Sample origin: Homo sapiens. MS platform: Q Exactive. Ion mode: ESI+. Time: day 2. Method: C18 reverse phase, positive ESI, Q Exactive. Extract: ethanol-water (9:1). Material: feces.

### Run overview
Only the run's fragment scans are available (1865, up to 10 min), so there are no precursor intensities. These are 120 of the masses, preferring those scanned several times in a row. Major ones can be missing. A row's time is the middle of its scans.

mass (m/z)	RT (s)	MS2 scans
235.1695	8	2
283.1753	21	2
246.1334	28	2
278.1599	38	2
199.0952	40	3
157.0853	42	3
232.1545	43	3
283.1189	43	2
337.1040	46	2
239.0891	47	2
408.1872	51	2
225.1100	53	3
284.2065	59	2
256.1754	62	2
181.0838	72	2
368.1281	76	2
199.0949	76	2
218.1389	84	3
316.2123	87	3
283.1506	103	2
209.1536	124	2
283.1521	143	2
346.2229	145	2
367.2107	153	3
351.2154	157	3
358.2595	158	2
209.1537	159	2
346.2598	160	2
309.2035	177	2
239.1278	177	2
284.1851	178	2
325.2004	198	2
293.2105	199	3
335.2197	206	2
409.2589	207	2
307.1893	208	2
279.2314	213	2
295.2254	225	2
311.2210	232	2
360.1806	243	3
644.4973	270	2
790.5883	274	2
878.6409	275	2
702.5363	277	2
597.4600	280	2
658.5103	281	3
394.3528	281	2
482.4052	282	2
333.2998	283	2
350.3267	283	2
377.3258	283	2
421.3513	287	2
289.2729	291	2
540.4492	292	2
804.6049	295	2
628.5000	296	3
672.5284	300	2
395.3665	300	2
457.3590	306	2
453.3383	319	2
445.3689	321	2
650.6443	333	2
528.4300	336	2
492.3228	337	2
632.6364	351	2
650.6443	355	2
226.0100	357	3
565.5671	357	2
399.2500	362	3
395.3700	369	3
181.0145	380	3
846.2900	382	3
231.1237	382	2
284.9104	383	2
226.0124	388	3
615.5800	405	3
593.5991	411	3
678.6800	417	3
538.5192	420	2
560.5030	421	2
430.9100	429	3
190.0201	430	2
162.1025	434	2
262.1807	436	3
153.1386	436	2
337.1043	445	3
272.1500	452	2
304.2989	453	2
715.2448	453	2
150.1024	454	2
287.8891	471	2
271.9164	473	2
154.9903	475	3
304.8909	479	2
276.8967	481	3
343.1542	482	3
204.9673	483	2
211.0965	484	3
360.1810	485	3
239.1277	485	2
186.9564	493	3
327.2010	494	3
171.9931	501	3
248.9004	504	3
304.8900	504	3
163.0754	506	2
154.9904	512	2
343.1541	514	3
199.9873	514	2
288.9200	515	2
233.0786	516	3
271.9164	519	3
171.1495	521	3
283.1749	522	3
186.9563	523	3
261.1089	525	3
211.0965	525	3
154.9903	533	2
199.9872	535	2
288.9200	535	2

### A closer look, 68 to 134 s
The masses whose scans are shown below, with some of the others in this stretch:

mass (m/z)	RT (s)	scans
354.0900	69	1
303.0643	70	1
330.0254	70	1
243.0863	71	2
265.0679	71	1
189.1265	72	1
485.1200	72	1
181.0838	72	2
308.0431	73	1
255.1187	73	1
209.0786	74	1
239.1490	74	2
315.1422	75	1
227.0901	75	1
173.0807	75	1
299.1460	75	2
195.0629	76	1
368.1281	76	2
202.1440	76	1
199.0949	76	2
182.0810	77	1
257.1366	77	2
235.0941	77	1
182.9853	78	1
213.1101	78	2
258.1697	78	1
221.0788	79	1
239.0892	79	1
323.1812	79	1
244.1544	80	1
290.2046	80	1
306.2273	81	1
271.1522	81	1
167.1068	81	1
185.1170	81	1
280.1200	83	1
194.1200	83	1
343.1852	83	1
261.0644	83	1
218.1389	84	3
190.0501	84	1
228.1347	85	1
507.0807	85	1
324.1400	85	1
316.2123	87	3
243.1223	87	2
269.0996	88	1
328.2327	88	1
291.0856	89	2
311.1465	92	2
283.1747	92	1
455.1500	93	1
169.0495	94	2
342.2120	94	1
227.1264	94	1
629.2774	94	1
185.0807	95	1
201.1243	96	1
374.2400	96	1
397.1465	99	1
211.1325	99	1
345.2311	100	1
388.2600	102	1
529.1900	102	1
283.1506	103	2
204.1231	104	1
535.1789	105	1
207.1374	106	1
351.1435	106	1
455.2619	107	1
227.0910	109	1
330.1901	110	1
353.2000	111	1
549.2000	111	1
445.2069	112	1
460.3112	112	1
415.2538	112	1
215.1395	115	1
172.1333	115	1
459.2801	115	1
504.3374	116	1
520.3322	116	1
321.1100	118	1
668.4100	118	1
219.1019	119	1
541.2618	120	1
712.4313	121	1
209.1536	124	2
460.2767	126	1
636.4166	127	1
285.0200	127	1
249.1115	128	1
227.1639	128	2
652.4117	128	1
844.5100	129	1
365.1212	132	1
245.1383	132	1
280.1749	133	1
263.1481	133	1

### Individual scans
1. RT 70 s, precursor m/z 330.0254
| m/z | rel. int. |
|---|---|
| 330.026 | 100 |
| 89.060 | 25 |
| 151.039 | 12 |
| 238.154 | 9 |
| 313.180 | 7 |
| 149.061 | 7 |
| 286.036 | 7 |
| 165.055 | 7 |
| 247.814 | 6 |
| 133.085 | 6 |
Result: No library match. No confident formula. Mass differences fit CO2 to 286.036. Fragments with one fitting formula: 89.060 C4H9O2+. Often a marker: 89.060 (polyethylene glycol unit); isomers are possible.

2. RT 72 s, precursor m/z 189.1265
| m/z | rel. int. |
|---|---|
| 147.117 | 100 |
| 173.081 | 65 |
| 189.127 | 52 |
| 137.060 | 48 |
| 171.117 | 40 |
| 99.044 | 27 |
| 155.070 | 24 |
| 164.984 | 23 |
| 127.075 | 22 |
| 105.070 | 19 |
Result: Tentative composition C13H17O+.
Peaks:
- 189.127 precursor
- 171.117 C13H15+ loss of H2O
- 147.117 C11H15+ loss of C2H2O
- 105.070 C8H9+ loss of C5H8O

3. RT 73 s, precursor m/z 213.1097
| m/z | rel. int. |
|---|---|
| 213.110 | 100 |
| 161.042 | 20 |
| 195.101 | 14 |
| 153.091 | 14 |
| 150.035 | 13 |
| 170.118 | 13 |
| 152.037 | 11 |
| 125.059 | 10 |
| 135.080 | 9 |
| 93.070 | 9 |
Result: Tentative composition C9H18NaO4+. The call may need more than this one scan.

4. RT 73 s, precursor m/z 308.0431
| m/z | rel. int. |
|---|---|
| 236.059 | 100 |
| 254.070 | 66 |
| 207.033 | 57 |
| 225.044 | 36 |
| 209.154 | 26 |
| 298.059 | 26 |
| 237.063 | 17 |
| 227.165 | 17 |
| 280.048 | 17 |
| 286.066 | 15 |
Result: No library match. No confident formula. Mass differences fit CO to 280.048.

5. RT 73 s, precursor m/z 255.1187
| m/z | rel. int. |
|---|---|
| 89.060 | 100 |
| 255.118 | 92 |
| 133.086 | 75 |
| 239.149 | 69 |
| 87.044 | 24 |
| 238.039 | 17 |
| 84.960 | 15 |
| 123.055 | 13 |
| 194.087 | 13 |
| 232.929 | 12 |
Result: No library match. No confident formula. Fragments with one fitting formula: 89.060 C4H9O2+, 87.044 C4H7O2+. Often a marker: 89.060 (polyethylene glycol unit); isomers are possible.

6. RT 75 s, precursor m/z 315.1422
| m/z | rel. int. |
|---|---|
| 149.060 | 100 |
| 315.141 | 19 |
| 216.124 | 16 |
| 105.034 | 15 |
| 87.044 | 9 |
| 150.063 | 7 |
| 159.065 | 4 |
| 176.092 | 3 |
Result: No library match. Ranked ion formulas (unconfirmed): C15H23O7+ 0.55. The first would be C15H22O7 as [M+H]+. Under C15H23O7+: assigned ions: 159.065 C7H11O4+, 149.060 C9H9O2+, 105.034 C7H5O+, 87.044 C4H7O2+.

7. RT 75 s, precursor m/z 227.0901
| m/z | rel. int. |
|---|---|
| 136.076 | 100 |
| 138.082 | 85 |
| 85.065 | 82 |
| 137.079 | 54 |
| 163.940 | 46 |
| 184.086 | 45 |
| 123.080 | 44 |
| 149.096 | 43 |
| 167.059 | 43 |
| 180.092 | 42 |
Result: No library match. No confident formula. Fragments with one fitting formula: 85.065 C5H9O+.

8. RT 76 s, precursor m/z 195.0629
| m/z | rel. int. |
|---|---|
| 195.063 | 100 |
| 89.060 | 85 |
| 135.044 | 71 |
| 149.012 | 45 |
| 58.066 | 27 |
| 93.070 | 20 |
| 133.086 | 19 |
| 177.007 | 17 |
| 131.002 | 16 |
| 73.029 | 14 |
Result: Tentative composition C8H12NaO4+.
Peaks:
- 195.063 precursor
- 135.044 C8H7O2+
- 93.070 C7H9+ loss of CH3NaO4
- 89.060 C4H9O2+ loss of C4H3NaO2
- 73.029 C3H5O2+ loss of C5H7NaO2

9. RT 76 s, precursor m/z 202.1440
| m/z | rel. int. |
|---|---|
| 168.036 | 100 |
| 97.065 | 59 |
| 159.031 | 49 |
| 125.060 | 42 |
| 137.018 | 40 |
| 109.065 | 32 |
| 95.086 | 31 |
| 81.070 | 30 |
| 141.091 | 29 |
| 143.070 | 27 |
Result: Likely formula C10H16O3 ([M+NH4]+, ion C10H20NO3+).
Peaks:
- 143.070 C7H11O3+ loss of C3H9N
- 141.091 C8H13O2+ loss of C2H7NO
- 125.060 C7H9O2+
- 109.065 C7H9O+
- 97.065 C6H9O+ loss of C4H11NO2
- 95.086 C7H11+ loss of C3H9NO3
- 81.070 C6H9+ loss of C4H11NO3

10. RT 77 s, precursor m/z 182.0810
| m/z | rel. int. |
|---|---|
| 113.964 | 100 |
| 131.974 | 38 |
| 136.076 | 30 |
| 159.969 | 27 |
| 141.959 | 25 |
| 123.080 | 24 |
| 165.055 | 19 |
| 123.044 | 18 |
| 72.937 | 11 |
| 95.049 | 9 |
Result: Tentative composition C9H12NO3+. Much of the strong signal is not assigned to this ion.

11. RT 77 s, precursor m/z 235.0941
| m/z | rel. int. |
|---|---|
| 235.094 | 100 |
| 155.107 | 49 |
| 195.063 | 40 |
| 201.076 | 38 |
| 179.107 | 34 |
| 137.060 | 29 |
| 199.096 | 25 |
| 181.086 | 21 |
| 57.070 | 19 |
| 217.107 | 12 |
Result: Tentative composition C11H16NaO4+. This ion alone may not settle the call.
Peaks:
- 235.094 precursor
- 199.096 C10H15O4+ loss of CHNa
- 195.063 C8H12NaO4+ loss of C3H4
- 181.086 C10H13O3+ loss of CH3NaO
- 155.107 C9H15O2+ loss of C2HNaO2
- 137.060 C8H9O2+ loss of C3H7NaO2
- 57.070 C4H9+ loss of C7H7NaO4

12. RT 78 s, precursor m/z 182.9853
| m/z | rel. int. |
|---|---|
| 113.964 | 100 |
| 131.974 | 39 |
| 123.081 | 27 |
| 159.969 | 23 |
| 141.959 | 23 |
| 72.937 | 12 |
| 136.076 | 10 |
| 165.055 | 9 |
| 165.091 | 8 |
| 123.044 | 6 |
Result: Reads as iron adduct ion (FeC5H7N2O2+). A better scan would help confirm this.

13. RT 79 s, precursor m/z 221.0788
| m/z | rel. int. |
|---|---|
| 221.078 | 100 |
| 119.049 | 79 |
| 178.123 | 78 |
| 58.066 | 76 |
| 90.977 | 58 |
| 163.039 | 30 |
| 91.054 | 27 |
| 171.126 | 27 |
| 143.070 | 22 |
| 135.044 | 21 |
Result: Likely formula C10H14O4 ([M+Na]+, ion C10H14NaO4+).

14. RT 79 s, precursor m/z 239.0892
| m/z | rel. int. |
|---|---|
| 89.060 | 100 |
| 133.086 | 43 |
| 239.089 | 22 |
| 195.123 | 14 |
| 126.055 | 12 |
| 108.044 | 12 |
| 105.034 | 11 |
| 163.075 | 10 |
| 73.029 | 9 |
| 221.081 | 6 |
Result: Tentative composition C10H16NaO5+. The call may need more than this one scan.
Peaks:
- 239.089 precursor
- 163.075 C10H11O2+
- 133.086 C6H13O3+ loss of C4H3NaO2
- 105.034 C7H5O+
- 89.060 C4H9O2+ loss of C6H7NaO3
- 73.029 C3H5O2+ loss of C7H11NaO3

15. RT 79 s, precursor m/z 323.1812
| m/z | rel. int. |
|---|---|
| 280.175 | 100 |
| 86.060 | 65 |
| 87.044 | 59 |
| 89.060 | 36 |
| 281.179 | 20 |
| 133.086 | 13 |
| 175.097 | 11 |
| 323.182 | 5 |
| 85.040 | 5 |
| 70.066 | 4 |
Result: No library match. Ranked ion formulas (unconfirmed): C13H27N2O7+ 0.38. Mass differences fit HNCO to 280.175. Fragments with one fitting formula: 89.060 C4H9O2+, 87.044 C4H7O2+, 86.060 C4H8NO+. Often a marker: 89.060 (polyethylene glycol unit); isomers are possible.

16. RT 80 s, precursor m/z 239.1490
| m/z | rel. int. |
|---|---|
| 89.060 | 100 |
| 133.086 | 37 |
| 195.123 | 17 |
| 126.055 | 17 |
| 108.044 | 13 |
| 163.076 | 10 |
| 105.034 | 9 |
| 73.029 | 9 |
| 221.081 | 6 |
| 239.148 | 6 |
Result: Tentatively pentaethylene glycol, OCCOCCOCCOCCOCCO (C10H22O6, [M+H]+).
Peaks:
- 239.148 precursor
- 195.123 C8H19O5+ loss of C2H4O
- 133.086 C6H13O3+ loss of C4H10O3
- 105.034 C7H5O+
- 89.060 C4H9O2+ loss of C6H14O4
- 73.029 C3H5O2+
Structure candidates for C10H22O6 [M+H]+, most likely first:
- pentaethylene glycol, OCCOCCOCCOCCOCCO 52%
- not listed 48%

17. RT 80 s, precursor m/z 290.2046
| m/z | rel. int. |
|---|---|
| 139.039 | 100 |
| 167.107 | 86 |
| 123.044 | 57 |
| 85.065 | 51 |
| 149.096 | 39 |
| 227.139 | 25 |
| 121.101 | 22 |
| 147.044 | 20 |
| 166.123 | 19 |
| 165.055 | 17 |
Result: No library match. No confident formula. Fragments with one fitting formula: 85.065 C5H9O+.

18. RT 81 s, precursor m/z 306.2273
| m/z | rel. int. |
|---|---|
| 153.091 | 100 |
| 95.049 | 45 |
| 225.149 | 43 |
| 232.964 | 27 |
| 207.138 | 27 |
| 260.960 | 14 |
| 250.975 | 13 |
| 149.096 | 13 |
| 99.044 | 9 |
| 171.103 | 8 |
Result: Tentative composition C15H32NO5+.
Peaks:
- 225.149 C13H21O3+
- 207.138 C13H19O2+
- 153.091 C9H13O2+
- 149.096 C10H13O+
- 99.044 C5H7O2+
- 95.049 C6H7O+

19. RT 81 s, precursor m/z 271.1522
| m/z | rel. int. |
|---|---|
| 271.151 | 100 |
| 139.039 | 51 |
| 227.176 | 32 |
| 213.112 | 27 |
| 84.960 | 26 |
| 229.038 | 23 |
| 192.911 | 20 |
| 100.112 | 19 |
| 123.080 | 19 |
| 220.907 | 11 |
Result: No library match. No confident formula. Fragments with one fitting formula: 139.039 C7H7O3+, 100.112 C6H14N+.

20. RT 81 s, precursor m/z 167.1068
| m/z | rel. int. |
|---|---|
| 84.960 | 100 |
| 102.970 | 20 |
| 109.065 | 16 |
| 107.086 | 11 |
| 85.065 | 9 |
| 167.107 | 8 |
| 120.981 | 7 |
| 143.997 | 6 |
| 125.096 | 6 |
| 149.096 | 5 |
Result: Likely formula C10H14O2 ([M+H]+, ion C10H15O2+). Much of the strong signal is not assigned to this ion.

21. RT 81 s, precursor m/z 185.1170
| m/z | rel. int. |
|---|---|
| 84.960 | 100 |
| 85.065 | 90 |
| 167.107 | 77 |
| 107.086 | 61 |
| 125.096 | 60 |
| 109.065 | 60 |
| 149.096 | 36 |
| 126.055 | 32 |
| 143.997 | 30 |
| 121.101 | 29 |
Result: Likely formula C10H16O3 ([M+H]+, ion C10H17O3+).
Peaks:
- 167.107 C10H15O2+ loss of H2O
- 149.096 C10H13O+ loss of 2 H2O
- 125.096 C8H13O+ loss of C2H4O2
- 121.101 C9H13+ loss of CH2O2 + H2O
- 109.065 C7H9O+ loss of C3H8O2
- 107.086 C8H11+ loss of C2H6O3
- 85.065 C5H9O+ loss of C5H8O2

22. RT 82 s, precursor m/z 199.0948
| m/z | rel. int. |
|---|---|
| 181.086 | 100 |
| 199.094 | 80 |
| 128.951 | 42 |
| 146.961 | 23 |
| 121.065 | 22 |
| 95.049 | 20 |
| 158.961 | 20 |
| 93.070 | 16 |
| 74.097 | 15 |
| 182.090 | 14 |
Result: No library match. No confident formula. Fragments with one fitting formula: 95.049 C6H7O+, 93.070 C7H9+.

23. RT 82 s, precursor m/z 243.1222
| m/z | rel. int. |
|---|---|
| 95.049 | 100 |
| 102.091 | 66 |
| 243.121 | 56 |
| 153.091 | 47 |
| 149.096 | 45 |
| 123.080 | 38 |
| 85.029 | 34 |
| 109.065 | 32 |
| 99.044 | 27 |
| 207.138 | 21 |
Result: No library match. No confident formula. Fragments with one fitting formula: 149.096 C10H13O+, 109.065 C7H9O+, 95.049 C6H7O+, 85.029 C4H5O2+.

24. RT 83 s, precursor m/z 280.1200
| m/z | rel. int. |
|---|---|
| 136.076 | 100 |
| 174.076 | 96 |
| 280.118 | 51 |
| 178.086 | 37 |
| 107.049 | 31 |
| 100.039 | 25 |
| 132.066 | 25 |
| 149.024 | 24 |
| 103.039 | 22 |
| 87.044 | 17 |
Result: Likely formula C14H17NO5 ([M+H]+, ion C14H18NO5+).
Peaks:
- 280.118 precursor
- 178.086 C10H12NO2+ loss of C4H6O3
- 174.076 C7H12NO4+ loss of C7H6O
- 149.024 C8H5O3+ loss of C6H13NO2
- 136.076 C8H10NO+ loss of C6H8O4
- 132.066 C5H10NO3+ loss of C9H8O2
- 107.049 C7H7O+ loss of C7H11NO4
- 103.039 C4H7O3+ loss of C10H11NO2
- 100.039 C4H6NO2+ loss of C10H12O3
- 87.044 C4H7O2+ loss of C10H11NO3

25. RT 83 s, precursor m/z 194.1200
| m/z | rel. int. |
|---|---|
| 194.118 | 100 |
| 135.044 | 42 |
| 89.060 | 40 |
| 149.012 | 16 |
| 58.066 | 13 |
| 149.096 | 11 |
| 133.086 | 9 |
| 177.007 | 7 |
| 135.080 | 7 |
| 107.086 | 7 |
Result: Likely formula C11H15NO2 ([M+H]+, ion C11H16NO2+).
Peaks:
- 194.118 precursor
- 149.096 C10H13O+ loss of CH3NO
- 135.080 C9H11O+ loss of C2H5NO
- 135.044 C8H7O2+ loss of C3H9N
- 107.086 C8H11+ loss of C3H5NO2
- 58.066 C3H8N+ loss of C8H8O2

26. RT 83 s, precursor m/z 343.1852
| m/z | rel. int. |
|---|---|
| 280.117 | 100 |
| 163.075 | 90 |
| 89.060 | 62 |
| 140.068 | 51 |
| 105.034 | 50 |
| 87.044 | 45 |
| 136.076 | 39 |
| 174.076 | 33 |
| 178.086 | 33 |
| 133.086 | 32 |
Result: Likely formula C16H23NO6 ([M+NH4]+, ion C16H27N2O6+).
Peaks:
- 280.117 C14H18NO5+
- 178.086 C10H12NO2+ loss of C6H15NO4
- 174.076 C7H12NO4+ loss of C9H15NO2
- 163.075 C10H11O2+ loss of C6H16N2O4
- 136.076 C8H10NO+
- 133.086 C6H13O3+
- 105.034 C7H5O+
- 89.060 C4H9O2+
- 87.044 C4H7O2+

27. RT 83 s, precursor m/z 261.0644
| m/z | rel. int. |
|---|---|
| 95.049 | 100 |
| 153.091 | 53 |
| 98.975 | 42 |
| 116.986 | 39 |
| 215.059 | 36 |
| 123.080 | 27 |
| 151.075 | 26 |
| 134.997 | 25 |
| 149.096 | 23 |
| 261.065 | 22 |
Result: Reads as calcium adduct ion (CaC9H17O6+).

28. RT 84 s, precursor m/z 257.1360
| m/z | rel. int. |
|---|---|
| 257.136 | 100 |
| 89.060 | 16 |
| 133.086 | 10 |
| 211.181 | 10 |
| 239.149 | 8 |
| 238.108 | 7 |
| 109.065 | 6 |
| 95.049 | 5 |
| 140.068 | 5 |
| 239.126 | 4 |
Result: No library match. No confident formula. Mass differences fit H2O to 239.126. Fragments with one fitting formula: 133.086 C6H13O3+, 89.060 C4H9O2+. Often a marker: 133.086 (polyethylene glycol unit), 89.060 (polyethylene glycol unit); isomers are possible.

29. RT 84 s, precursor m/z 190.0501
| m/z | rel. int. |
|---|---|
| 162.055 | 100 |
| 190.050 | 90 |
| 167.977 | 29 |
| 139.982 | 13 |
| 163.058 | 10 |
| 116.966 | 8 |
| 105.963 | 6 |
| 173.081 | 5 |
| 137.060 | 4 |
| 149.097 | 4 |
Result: [M+H]+ of C10H7NO3, probably Kynurenic acid, O=C(O)c1cc(=O)c2ccccc2[nH]1. Class: Quinolines and derivatives.
Peaks:
- 190.050 precursor
- 162.055 C9H8NO2+ loss of CO
Structure candidates for C10H7NO3 [M+H]+, most likely first:
- Kynurenic acid, O=C(O)c1cc(=O)c2ccccc2[nH]1 80%
- not listed 20%

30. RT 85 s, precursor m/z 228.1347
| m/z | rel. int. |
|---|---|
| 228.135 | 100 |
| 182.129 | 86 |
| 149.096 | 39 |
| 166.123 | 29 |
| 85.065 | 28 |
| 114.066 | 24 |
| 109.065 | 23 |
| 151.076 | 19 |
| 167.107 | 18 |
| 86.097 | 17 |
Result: Tentative composition C10H18N3O3+.
Peaks:
- 228.135 precursor
- 182.129 C9H16N3O+ loss of CH2O2
- 151.076 C9H11O2+ loss of CH7N3O
- 114.066 C4H8N3O+ loss of C6H10O2
- 109.065 C7H9O+ loss of C3H9N3O2
- 86.097 C5H12N+ loss of C5H6N2O3
- 85.065 C5H9O+ loss of C5H9N3O2

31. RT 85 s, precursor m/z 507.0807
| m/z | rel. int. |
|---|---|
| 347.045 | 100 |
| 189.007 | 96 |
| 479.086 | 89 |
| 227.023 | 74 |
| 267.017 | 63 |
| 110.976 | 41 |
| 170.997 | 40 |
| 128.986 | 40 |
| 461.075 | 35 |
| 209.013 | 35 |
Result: Likely metal adduct ion.

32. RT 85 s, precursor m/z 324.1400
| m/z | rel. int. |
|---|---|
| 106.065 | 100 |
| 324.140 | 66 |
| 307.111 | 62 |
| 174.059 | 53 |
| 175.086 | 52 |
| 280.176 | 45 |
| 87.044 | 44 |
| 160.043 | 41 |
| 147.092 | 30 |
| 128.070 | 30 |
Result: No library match. No confident formula. Fragments with one fitting formula: 106.065 C7H8N+, 87.044 C4H7O2+.

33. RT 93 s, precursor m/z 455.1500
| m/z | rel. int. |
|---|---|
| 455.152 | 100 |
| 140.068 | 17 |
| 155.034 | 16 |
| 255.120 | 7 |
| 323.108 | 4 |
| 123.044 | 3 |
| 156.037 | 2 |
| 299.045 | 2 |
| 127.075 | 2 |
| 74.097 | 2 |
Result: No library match. No confident formula. Mass differences fit C5H8O4 to 323.108. Fragments with one fitting formula: 74.097 C4H12N+.

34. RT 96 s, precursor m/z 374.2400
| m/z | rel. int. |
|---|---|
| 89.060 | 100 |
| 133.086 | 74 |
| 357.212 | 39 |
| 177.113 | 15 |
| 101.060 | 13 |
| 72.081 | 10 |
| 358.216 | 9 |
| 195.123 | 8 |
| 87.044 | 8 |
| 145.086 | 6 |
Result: Likely formula C15H32O9 ([M+NH4]+, ion C15H36NO9+). Class: Glycerolipids.
Peaks:
- 357.212 C15H33O9+ loss of NH3
- 195.123 C8H19O5+ loss of C7H17NO4
- 177.113 C8H17O4+
- 145.086 C7H13O3+
- 133.086 C6H13O3+
- 101.060 C5H9O2+
- 89.060 C4H9O2+
- 87.044 C4H7O2+
Structure candidates for C15H32O9 [M+NH4]+, most likely first:
- 1,3-bis[2-[2-(2-hydroxyethoxy)ethoxy]ethoxy]propan-2-ol, OCCOCCOCCOCC(O)COCCOCCOCCO 32%
- OCCOCCOCC(COCCOCCO)OCCOCCO 7%
- OCCOCCOCCOCCOCCOCCOCC(O)CO 4%
- not listed 57%

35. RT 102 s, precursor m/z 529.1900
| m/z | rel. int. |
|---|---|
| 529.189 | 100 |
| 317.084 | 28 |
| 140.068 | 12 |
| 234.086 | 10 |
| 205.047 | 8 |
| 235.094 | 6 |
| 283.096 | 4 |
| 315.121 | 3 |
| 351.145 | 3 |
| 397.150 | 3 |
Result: Likely formula C22H34O13 ([M+Na]+, ion C22H34NaO13+).
Peaks:
- 529.189 precursor
- 397.150 C19H25O9+
- 351.145 C18H23O7+
- 317.084 C11H18NaO9+
- 315.121 C16H20NaO5+
- 235.094 C11H16NaO4+
- 234.086 C11H15NaO4+•
- 205.047 C9H10NaO4+

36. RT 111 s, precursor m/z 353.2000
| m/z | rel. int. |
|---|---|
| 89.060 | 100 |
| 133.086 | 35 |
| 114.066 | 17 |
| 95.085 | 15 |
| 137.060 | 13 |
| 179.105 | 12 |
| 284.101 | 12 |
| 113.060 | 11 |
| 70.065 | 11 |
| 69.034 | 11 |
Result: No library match. No confident formula. Fragments with one fitting formula: 133.086 C6H13O3+, 114.066 C4H8N3O+, 95.085 C7H11+, 89.060 C4H9O2+, 70.065 C4H8N+, 69.034 C4H5O+. Often a marker: 133.086 (polyethylene glycol unit), 89.060 (polyethylene glycol unit); isomers are possible.

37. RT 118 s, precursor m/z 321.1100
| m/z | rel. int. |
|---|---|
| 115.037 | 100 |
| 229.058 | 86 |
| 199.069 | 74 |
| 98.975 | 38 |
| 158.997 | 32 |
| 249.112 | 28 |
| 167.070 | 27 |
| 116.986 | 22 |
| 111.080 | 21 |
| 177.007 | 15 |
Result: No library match. No confident formula.

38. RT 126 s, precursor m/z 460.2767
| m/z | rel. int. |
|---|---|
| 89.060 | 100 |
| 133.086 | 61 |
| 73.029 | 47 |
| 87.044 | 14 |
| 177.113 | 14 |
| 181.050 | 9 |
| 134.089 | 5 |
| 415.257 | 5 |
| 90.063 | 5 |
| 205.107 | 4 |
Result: Likely formula C19H38O11 ([M+NH4]+, ion C19H42NO11+). Class: Carboxylic acids and derivatives.
Peaks:
- 181.050 C9H9O4+
- 177.113 C8H17O4+
- 133.086 C6H13O3+
- 89.060 C4H9O2+
- 87.044 C4H7O2+
- 73.029 C3H5O2+
Structure candidates for C19H38O11 [M+NH4]+, most likely first:
- O=COCCOCCOCCOCCOCCOCCOCCOCCOCCO (in silico) 21%
- not listed 79%

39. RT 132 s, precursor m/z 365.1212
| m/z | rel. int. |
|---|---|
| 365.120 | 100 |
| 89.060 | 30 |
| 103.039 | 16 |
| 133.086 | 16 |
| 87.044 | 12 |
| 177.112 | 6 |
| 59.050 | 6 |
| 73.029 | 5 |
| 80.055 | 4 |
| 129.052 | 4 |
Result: Likely formula C16H22O8 ([M+Na]+, ion C16H22NaO8+).
Peaks:
- 365.120 precursor
- 177.112 C8H17O4+ loss of C8H5NaO4
- 133.086 C6H13O3+
- 129.052 C4H10NaO3+
- 103.039 C4H7O3+
- 89.060 C4H9O2+
- 87.044 C4H7O2+
- 73.029 C3H5O2+
- 59.050 C3H7O+

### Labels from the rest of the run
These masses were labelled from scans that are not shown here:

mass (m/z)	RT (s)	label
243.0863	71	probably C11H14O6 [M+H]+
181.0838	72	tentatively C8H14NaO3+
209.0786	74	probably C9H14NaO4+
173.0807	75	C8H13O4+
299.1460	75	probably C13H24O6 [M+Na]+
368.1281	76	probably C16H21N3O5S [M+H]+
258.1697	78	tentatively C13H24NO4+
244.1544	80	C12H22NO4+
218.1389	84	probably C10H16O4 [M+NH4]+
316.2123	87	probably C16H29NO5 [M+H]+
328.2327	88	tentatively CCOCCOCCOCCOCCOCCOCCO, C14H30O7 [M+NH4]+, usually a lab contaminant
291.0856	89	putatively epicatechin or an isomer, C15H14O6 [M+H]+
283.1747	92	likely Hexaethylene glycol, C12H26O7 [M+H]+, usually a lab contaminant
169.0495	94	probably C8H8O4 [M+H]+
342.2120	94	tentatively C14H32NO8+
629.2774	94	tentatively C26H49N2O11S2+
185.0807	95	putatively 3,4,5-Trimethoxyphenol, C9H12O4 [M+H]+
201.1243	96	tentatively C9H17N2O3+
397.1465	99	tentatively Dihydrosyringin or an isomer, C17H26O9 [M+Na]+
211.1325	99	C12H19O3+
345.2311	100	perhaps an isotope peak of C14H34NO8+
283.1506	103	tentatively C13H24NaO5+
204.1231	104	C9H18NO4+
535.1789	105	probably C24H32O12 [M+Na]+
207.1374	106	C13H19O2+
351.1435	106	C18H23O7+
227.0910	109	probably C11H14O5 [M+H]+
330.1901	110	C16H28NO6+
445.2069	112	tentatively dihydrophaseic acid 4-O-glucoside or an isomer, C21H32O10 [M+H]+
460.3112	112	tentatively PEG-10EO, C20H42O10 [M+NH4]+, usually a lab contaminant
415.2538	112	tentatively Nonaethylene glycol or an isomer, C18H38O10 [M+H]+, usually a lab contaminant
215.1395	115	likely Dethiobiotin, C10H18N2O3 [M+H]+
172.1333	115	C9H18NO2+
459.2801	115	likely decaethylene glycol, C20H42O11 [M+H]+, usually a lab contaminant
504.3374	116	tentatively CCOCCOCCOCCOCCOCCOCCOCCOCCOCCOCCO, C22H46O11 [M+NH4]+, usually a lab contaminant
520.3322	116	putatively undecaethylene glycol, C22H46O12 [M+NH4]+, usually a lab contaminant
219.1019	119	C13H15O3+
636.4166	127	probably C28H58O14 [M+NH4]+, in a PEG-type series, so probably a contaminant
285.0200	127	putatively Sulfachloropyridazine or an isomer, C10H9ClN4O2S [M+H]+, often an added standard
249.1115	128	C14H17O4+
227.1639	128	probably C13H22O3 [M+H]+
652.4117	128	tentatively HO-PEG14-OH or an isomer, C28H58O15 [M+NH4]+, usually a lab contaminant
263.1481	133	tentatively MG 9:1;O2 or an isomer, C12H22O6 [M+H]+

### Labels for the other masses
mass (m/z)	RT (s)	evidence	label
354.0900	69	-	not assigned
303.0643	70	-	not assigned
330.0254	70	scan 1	not assigned
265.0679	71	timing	probably [M+Na]+ of the molecule that gives 243.0863 (C11H14O6)
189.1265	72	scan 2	tentatively C13H17O+
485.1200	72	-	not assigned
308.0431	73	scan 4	not assigned
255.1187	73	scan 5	not assigned
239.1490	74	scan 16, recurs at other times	tentatively pentaethylene glycol, C10H22O6 [M+H]+, usually a lab contaminant (perhaps background, or a peak's tail)
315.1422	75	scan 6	not assigned
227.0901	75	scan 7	not assigned
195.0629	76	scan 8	tentatively C8H12NaO4+
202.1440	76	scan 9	probably C10H16O3 [M+NH4]+
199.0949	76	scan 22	not assigned
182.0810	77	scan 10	tentatively C9H12NO3+ (the spectrum may be mixed)
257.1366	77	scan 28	not assigned
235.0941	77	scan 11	tentatively C11H16NaO4+
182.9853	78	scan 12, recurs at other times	probably an iron adduct ion (perhaps background, or a peak's tail)
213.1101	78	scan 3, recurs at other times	tentatively C9H18NaO4+ (perhaps background, or a peak's tail)
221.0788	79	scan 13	probably C10H14O4 [M+Na]+
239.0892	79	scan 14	tentatively C10H16NaO5+
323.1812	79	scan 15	not assigned
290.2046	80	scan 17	not assigned
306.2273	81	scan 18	tentatively C15H32NO5+
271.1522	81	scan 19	not assigned
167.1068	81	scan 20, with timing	probably [M+H-H2O]+ of the molecule that gives 185.1170 (C10H16O3)
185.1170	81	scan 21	probably C10H16O3 [M+H]+
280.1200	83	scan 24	probably C14H17NO5 [M+H]+
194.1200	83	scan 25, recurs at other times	probably C11H15NO2 [M+H]+ (perhaps background, or a peak's tail)
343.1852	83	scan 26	probably C16H23NO6 [M+NH4]+
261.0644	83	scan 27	probably a calcium adduct ion
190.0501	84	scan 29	likely Kynurenic acid, C10H7NO3 [M+H]+
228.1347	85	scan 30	tentatively C10H18N3O3+
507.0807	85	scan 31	probably a metal adduct ion
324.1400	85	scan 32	not assigned
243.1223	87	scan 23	not assigned
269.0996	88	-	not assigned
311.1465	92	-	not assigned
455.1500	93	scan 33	not assigned
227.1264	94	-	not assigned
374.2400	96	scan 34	probably C15H32O9 [M+NH4]+
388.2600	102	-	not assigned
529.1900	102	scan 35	probably C22H34O13 [M+Na]+
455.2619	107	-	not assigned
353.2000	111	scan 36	not assigned
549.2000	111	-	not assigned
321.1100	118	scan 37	not assigned
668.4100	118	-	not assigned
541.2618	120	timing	probably [M+K]+ of the molecule that gives 520.3322 (putatively undecaethylene glycol), usually a lab contaminant
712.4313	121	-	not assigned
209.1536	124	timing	probably [M+H-H2O]+ of the molecule that gives 227.1639 (C13H22O3)
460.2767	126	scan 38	probably C19H38O11 [M+NH4]+
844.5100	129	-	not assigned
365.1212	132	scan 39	probably C16H22O8 [M+Na]+
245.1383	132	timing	probably [M+H-H2O]+ of the molecule that gives 263.1481 (tentatively MG 9:1;O2 or an isomer)
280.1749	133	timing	probably [M+NH4]+ of the molecule that gives 263.1481 (tentatively MG 9:1;O2 or an isomer)

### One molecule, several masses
- At 71 s, 2 masses probably come from one molecule, C11H14O6: 243.0863 [M+H]+ and 265.0679 [M+Na]+.
- At 81 s, 2 masses probably come from one molecule, C10H16O3: 185.1170 [M+H]+ and 167.1068 [M+H-H2O]+.
- At 116 s, 2 masses probably come from one molecule, putatively undecaethylene glycol (C22H46O12), usually a lab contaminant: 520.3322 [M+NH4]+ and 541.2618 [M+K]+.
- At 128 s, 2 masses probably come from one molecule, C13H22O3: 227.1639 [M+H]+ and 209.1536 [M+H-H2O]+.
- At 133 s, 3 masses probably come from one molecule, tentatively MG 9:1;O2 or an isomer (C12H22O6): 263.1481 [M+H]+, 280.1749 [M+NH4]+ and 245.1383 [M+H-H2O]+.